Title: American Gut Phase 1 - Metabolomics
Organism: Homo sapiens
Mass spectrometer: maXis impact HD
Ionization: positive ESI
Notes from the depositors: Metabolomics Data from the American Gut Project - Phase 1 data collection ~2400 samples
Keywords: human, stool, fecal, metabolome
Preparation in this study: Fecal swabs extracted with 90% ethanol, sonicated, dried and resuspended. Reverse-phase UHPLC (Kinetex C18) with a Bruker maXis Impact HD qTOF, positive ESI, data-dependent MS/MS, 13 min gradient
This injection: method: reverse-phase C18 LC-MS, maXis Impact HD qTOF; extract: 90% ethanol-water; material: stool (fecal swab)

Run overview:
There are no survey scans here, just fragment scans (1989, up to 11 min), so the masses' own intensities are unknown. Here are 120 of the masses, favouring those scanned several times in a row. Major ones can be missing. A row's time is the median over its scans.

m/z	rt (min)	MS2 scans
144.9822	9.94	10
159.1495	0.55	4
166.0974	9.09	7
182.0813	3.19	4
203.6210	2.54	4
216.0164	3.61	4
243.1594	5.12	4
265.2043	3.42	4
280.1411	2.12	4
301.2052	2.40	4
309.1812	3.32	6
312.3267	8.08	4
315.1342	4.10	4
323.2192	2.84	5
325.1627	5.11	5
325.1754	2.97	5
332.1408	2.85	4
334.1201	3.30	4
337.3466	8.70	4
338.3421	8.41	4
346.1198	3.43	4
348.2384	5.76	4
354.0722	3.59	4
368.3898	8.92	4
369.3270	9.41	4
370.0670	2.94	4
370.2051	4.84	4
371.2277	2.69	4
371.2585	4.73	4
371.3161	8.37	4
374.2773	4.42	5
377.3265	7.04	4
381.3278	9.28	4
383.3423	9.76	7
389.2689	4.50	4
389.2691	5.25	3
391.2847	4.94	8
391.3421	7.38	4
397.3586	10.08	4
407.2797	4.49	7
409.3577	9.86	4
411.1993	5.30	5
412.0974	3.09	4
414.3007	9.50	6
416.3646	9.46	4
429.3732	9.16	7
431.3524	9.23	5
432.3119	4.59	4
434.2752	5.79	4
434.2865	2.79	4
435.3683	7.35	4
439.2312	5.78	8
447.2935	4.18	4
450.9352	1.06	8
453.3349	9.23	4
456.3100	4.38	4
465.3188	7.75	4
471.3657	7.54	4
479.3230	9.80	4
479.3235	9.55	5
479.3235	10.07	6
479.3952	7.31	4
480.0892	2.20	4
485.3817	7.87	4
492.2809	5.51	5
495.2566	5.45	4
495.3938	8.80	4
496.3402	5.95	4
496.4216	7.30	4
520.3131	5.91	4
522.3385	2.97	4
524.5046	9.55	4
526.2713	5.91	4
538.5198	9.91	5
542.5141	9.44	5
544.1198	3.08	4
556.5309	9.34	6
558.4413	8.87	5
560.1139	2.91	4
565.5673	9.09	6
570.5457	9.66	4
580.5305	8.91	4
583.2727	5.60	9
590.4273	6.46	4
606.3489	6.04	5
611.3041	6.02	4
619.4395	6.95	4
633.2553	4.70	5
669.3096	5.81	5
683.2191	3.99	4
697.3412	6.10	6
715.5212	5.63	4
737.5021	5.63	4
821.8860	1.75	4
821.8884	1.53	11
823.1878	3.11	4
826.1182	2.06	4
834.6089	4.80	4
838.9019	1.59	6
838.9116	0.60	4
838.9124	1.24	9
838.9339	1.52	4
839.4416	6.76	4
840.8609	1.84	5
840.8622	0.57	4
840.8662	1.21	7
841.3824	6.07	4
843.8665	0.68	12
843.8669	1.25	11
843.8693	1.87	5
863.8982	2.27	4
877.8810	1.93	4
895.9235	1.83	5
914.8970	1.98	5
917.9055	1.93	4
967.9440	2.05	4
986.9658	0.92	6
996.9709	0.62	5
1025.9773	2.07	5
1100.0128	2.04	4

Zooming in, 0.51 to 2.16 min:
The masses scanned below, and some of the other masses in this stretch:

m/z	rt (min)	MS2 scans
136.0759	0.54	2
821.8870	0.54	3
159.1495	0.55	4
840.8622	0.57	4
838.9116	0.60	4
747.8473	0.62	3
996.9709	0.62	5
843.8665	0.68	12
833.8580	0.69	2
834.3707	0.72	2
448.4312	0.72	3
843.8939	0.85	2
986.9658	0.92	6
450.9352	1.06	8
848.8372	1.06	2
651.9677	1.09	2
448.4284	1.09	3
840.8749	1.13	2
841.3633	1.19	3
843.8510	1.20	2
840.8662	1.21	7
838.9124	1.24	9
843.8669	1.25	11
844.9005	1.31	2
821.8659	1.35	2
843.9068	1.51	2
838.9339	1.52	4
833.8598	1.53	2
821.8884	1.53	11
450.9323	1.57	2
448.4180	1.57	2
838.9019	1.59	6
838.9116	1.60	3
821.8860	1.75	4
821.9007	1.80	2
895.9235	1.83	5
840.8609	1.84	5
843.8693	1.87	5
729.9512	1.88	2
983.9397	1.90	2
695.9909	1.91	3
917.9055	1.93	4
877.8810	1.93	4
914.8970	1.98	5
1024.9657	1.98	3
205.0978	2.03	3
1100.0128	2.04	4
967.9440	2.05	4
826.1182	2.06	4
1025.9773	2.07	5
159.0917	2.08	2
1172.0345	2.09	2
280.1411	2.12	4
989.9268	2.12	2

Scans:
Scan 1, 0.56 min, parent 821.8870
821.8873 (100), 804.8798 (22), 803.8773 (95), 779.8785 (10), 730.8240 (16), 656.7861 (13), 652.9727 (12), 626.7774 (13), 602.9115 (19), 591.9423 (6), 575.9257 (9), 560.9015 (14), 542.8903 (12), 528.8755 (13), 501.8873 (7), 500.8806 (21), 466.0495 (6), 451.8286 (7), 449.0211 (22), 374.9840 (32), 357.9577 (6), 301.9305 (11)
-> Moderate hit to Iohexol, CC(=O)N(CC(O)CO)c1c(I)c(C(=O)NCC(O)CO)c(I)c(C(=O)NCC(O)CO)c1I; C19H26I3N3O9 as [M+H]+. The formula is firmer than the structure. Compound class: Benzenoids / Benzene and substituted derivatives.

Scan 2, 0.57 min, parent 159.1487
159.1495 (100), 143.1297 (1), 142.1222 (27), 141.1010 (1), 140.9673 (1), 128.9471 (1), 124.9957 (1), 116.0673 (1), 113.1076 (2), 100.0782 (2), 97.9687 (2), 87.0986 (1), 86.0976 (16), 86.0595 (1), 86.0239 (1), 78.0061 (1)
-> C8H19N2O+; most likely C8H18N2O as [M+H]+. No structure assigned. This scan alone may not settle the call.
Chance of each structure for C8H18N2O [M+H]+: C3:0 Cadaverine, CCC(=O)NCCCCCN, p=18%; something else, p=82%
Peak assignments: m/z 159.1495 C8H19N2O+ precursor; m/z 142.1222 C8H16NO+ (NH3 lost); m/z 113.1076 C6H13N2+ (C2H6O lost); m/z 86.0595 C4H8NO+ (C4H11N lost)

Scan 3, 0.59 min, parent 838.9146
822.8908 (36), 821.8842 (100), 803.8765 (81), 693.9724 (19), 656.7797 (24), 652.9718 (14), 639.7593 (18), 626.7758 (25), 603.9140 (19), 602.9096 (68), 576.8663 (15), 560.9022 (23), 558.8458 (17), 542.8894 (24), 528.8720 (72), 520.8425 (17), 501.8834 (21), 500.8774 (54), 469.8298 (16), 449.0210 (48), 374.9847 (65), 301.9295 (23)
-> Elutes with scan 1, and the two masses fit one molecule, C19H26I3N3O9, as [M+H]+ there and [M+NH4]+ here. Without that clue: Best ion formula, uncertain: C31H21Cl6N2O13+. This ion alone may not settle the call.
Peak assignments: m/z 822.8908 C30H17Cl6N2O13+ (CH4 lost); m/z 652.9718 C27H17Cl4N2O9+ (C4H4Cl2O4 lost)

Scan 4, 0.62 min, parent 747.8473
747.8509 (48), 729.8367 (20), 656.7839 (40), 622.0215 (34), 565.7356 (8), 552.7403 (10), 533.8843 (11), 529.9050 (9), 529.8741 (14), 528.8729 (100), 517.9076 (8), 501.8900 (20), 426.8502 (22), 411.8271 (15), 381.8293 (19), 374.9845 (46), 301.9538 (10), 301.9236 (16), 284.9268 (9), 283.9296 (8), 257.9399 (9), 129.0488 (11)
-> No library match. No confident formula. Precursor loses H2O to 729.8367, C3H9NO2 to 656.7839.

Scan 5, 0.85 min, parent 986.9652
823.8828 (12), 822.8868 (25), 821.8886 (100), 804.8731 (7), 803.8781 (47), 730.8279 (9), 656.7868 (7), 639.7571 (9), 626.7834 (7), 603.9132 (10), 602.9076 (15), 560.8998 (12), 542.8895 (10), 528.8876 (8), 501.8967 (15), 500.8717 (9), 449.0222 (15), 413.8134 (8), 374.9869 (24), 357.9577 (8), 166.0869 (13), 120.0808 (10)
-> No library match. No confident formula. Small ions: 166.0869 C9H12NO2+, 120.0808 C8H10N+.

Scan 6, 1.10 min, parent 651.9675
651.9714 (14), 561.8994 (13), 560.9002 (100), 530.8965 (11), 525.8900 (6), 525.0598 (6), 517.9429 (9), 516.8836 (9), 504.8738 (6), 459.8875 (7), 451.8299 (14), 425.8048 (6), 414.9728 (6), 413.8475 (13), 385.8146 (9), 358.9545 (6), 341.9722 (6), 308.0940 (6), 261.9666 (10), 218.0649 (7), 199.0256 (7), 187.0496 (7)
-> Likely inorganic or metal-containing ion.

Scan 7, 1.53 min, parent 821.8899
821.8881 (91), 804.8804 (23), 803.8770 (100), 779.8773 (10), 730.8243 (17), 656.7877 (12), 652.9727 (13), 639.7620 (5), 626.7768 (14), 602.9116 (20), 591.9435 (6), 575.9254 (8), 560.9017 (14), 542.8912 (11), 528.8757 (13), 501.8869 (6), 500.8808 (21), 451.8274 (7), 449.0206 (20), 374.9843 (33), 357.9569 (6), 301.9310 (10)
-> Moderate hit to Iohexol, CC(=O)N(CC(O)CO)c1c(I)c(C(=O)NCC(O)CO)c(I)c(C(=O)NCC(O)CO)c1I; C19H26I3N3O9 as [M+H]+. The formula is firmer than the structure. Belongs to Benzenoids / Benzene and substituted derivatives.

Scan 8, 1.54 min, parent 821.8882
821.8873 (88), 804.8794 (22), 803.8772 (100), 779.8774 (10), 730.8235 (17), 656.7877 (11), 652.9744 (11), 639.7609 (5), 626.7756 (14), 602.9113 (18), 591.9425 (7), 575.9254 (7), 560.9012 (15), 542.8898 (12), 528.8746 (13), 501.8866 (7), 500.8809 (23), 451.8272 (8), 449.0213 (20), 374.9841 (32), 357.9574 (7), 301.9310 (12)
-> [M+H]+ of C19H26I3N3O9. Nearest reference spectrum Iohexol, C(O)(CO)CN(C(C)=O)c1c(I)c(C(=O)NCC(O)CO)c(I)c(C(=O)NCC(O)CO)c1I; the fit is partial, so an isomer is as likely. Belongs to Benzene and substituted derivatives.

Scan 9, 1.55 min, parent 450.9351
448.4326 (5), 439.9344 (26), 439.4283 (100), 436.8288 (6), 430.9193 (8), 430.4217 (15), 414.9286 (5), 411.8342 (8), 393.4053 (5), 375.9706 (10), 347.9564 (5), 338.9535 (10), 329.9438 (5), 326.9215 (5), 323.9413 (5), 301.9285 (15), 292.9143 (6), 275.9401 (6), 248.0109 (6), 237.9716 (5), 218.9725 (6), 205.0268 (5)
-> Likely inorganic or metal-containing ion.

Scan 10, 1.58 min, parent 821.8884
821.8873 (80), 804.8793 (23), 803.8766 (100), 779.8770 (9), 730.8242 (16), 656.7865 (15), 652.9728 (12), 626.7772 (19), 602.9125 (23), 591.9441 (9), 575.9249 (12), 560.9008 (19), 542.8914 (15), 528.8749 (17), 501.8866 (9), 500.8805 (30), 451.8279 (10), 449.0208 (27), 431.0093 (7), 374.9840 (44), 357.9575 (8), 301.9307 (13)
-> [M+H]+ of C19H26I3N3O9. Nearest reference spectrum Iohexol, CC(=O)N(CC(O)CO)c1c(I)c(C(=O)NCC(O)CO)c(I)c(C(=O)NCC(O)CO)c1I; the fit is partial, so an isomer is as likely. (Benzene and substituted derivatives)

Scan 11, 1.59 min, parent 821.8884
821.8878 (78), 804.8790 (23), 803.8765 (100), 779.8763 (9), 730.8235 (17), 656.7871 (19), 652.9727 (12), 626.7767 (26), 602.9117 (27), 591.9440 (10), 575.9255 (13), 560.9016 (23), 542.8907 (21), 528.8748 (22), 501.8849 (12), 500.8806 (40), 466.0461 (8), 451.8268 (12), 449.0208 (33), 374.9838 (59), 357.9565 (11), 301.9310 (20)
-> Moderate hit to Iohexol, CC(=O)N(CC(O)CO)c1c(I)c(C(=O)NCC(O)CO)c(I)c(C(=O)NCC(O)CO)c1I; C19H26I3N3O9 as [M+H]+. The formula is firmer than the structure. Compound class: Benzenoids > Benzene and substituted derivatives.

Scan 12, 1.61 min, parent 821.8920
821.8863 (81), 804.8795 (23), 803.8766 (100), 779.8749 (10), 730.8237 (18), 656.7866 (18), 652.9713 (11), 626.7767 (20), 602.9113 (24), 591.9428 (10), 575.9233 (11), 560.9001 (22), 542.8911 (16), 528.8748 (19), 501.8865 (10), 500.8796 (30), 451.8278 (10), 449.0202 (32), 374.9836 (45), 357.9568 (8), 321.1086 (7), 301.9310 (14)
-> C19H26I3N3O9, [M+H]+: Iohexol or an isomer (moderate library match). CC(=O)N(CC(O)CO)c1c(I)c(C(=O)NCC(O)CO)c(I)c(C(=O)NCC(O)CO)c1I. (Benzenoids / Benzene and substituted derivatives)

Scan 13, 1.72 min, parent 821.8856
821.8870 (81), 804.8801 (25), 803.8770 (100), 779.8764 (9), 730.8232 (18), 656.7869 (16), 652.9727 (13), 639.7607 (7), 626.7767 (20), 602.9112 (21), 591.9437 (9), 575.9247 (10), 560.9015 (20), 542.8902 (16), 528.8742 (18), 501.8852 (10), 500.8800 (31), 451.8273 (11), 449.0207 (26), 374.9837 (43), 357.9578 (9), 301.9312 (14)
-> [M+H]+ of C19H26I3N3O9. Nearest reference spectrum Iohexol, CC(=O)N(CC(O)CO)c1c(I)c(C(=O)NCC(O)CO)c(I)c(C(=O)NCC(O)CO)c1I; the fit is partial, so an isomer is as likely. Class: Benzene and substituted derivatives.

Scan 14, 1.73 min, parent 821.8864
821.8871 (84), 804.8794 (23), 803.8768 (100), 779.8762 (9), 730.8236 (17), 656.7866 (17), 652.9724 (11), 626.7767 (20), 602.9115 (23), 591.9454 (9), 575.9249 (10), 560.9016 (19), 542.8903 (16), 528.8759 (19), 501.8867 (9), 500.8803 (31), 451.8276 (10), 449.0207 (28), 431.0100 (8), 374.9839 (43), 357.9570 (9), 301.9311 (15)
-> Tentative: Iohexol (C19H26I3N3O9, [M+H]+), OC(CO)CN(C(C)=O)c1c(I)c(C(=O)NCC(O)CO)c(I)c(C(=O)NCC(O)CO)c1I, or a close isomer. Belongs to Benzenoids > Benzene and substituted derivatives.

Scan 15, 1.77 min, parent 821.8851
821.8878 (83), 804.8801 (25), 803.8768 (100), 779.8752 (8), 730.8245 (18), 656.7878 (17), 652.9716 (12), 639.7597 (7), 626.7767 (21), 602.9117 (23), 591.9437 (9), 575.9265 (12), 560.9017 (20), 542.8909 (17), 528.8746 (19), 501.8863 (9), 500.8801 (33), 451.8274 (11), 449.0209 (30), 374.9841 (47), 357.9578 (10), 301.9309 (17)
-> Level 3: C19H26I3N3O9 | [M+H]+ | Iohexol or isomer | CC(=O)N(CC(O)CO)c1c(I)c(C(=O)NCC(O)CO)c(I)c(C(=O)NCC(O)CO)c1I. (Benzene and substituted derivatives)

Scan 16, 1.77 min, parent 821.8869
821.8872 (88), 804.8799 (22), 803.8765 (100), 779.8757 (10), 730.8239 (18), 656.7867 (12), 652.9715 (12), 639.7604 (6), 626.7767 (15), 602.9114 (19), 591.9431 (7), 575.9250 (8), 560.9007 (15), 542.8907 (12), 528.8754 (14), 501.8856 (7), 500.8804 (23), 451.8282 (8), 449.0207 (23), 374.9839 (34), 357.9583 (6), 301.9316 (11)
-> [M+H]+ of C19H26I3N3O9. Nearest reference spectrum Iohexol, CC(=O)N(CC(O)CO)c1c(I)c(C(=O)NCC(O)CO)c(I)c(C(=O)NCC(O)CO)c1I; the fit is partial, so an isomer is as likely. Belongs to Benzenoids / Benzene and substituted derivatives.

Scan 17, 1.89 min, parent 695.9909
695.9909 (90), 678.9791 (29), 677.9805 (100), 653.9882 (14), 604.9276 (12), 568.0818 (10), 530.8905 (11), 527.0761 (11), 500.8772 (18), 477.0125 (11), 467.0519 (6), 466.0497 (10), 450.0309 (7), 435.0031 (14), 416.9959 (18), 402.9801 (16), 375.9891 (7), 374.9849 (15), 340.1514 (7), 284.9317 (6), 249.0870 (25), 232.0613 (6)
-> Ion C24H14BrF3N7O10+; neutral C24H13BrF3N7O10, RDBE 20; structure open.
Peak assignments: m/z 695.9909 C24H14BrF3N7O10+ precursor; m/z 677.9805 C24H12BrF3N7O9+ (H2O lost)

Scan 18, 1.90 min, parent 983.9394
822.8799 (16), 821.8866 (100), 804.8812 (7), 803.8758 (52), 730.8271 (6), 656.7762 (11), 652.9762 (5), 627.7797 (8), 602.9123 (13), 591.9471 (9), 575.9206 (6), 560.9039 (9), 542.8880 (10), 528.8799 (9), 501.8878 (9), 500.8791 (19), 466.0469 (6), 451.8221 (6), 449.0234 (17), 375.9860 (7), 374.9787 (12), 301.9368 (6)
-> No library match. No confident formula. Precursor loses C6H10O5 to 821.8866, C6H12O6 to 803.8758.

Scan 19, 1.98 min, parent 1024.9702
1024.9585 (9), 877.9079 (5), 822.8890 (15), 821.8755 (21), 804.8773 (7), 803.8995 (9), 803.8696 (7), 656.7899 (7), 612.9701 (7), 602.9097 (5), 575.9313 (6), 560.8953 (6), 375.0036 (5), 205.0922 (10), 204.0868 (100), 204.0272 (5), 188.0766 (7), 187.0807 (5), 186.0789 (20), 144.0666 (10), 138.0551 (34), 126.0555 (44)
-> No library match. No confident formula. Small ions: 138.0551 C7H8NO2+, 126.0555 C6H8NO2+.

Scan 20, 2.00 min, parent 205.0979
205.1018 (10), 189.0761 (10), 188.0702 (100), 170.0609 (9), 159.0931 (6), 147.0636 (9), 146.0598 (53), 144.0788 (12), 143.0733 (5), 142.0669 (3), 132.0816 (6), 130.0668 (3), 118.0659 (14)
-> Tryptophan, C11H12N2O2, [M+H]+, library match (level 2). SMILES NC(Cc1c[nH]c2ccccc12)C(=O)O Could also be O=C(O)CNCc1c[nH]c2ccccc12. (Organoheterocyclic compounds / Indoles and derivatives).
Peak assignments: m/z 188.0702 C11H10NO2+ (NH3 lost); m/z 170.0609 C11H8NO+ (H2O + NH3 lost); m/z 146.0598 C9H8NO+ (C2H5NO lost); m/z 132.0816 C9H10N+ (C2H3NO2 lost); m/z 118.0659 C8H8N+ (C3H5NO2 lost)

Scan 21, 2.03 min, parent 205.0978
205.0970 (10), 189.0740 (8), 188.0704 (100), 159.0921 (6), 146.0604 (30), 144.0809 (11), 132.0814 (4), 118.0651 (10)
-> Neutral formula C11H12N2O2 ([M+H]+); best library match Tryptophan, SMILES NC(Cc1c[nH]c2ccccc12)C(=O)O. The spectrum does not separate it from O=C(O)CNCc1c[nH]c2ccccc12. Class: Organoheterocyclic compounds / Indoles and derivatives.
Peak assignments: m/z 205.0970 C11H13N2O2+ precursor; m/z 188.0704 C11H10NO2+ (NH3 lost); m/z 159.0921 C10H11N2+ (CH2O2 lost); m/z 146.0604 C9H8NO+ (C2H5NO lost); m/z 144.0809 C10H10N+ (CH3NO2 lost); m/z 132.0814 C9H10N+ (C2H3NO2 lost); m/z 118.0651 C8H8N+ (C3H5NO2 lost)

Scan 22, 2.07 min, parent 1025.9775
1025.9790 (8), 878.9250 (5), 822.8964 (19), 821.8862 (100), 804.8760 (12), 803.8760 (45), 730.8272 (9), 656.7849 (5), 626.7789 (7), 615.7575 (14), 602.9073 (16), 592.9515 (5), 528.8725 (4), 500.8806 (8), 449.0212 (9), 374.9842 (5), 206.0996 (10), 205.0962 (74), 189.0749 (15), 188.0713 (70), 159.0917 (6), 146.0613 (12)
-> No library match. No confident formula. Precursor loses C8H13NO5 to 822.8964. Small ions: 159.0917 C10H11N2+.

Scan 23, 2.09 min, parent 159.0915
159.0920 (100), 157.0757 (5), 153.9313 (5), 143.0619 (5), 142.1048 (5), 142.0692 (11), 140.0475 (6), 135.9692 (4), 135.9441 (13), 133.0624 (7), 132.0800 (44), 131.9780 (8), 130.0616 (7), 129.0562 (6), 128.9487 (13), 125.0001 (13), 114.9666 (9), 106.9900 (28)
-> C10H11N2+; most likely C10H10N2 as [M+H]+. No structure assigned.

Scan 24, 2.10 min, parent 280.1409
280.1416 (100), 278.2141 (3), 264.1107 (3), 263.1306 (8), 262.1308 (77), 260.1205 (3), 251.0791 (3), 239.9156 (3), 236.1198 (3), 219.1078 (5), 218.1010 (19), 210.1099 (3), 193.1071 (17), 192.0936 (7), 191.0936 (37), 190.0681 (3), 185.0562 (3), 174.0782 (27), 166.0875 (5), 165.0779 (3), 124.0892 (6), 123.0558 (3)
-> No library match. No confident formula. Precursor loses H2O to 262.1308.

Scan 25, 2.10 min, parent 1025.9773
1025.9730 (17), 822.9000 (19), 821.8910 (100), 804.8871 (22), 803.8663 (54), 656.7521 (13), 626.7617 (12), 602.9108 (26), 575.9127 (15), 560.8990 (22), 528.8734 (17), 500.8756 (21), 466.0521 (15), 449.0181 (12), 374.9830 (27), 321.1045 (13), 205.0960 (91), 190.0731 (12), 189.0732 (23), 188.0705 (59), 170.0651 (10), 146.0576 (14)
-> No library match. No confident formula. Precursor loses C8H13NO5 to 822.9000.

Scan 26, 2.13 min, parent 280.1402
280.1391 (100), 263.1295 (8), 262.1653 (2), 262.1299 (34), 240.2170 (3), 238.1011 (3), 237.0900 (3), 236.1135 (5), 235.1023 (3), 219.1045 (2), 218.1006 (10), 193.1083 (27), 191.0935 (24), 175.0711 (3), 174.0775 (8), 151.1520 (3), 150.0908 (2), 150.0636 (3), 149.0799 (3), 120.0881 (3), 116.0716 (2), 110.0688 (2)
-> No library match. Tentative formulas, best first: C11H22NO7+, score 0.20; C12H26NO2S2+, score 0.09. Precursor loses H2O to 262.1299.

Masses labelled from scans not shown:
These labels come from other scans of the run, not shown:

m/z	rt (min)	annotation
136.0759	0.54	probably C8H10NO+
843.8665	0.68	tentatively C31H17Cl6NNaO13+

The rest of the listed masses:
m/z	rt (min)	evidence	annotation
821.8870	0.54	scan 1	tentatively Iohexol or an isomer, C19H26I3N3O9 [M+H]+
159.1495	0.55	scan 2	probably C8H18N2O [M+H]+
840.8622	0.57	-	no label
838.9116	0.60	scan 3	tentatively C31H21Cl6N2O13+
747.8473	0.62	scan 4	no label
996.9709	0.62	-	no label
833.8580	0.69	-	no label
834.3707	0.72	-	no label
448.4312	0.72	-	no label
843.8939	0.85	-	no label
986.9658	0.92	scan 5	no label
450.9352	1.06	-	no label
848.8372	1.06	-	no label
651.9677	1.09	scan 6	probably an inorganic or metal-containing ion
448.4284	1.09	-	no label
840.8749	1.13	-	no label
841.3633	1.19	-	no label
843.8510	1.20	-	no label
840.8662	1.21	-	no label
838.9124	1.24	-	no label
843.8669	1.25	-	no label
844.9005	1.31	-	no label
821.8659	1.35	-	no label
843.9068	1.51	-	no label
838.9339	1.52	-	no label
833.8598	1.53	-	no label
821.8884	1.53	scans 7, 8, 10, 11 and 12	tentatively Iohexol or an isomer, C19H26I3N3O9 [M+H]+
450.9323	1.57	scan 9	probably an inorganic or metal-containing ion
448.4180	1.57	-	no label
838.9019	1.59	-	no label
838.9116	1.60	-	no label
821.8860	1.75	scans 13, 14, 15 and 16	tentatively Iohexol or an isomer, C19H26I3N3O9 [M+H]+
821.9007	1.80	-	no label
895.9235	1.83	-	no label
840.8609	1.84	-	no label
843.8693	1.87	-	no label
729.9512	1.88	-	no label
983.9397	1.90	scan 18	no label
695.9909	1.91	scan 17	C24H14BrF3N7O10+
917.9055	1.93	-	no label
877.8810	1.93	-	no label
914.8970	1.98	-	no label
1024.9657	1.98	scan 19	no label
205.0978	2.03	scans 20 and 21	putatively Tryptophan or an isomer, C11H12N2O2 [M+H]+
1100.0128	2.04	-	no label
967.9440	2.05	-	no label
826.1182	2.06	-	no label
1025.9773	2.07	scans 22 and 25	no label
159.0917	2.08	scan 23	probably C10H10N2 [M+H]+
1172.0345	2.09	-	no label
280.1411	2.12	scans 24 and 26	no label
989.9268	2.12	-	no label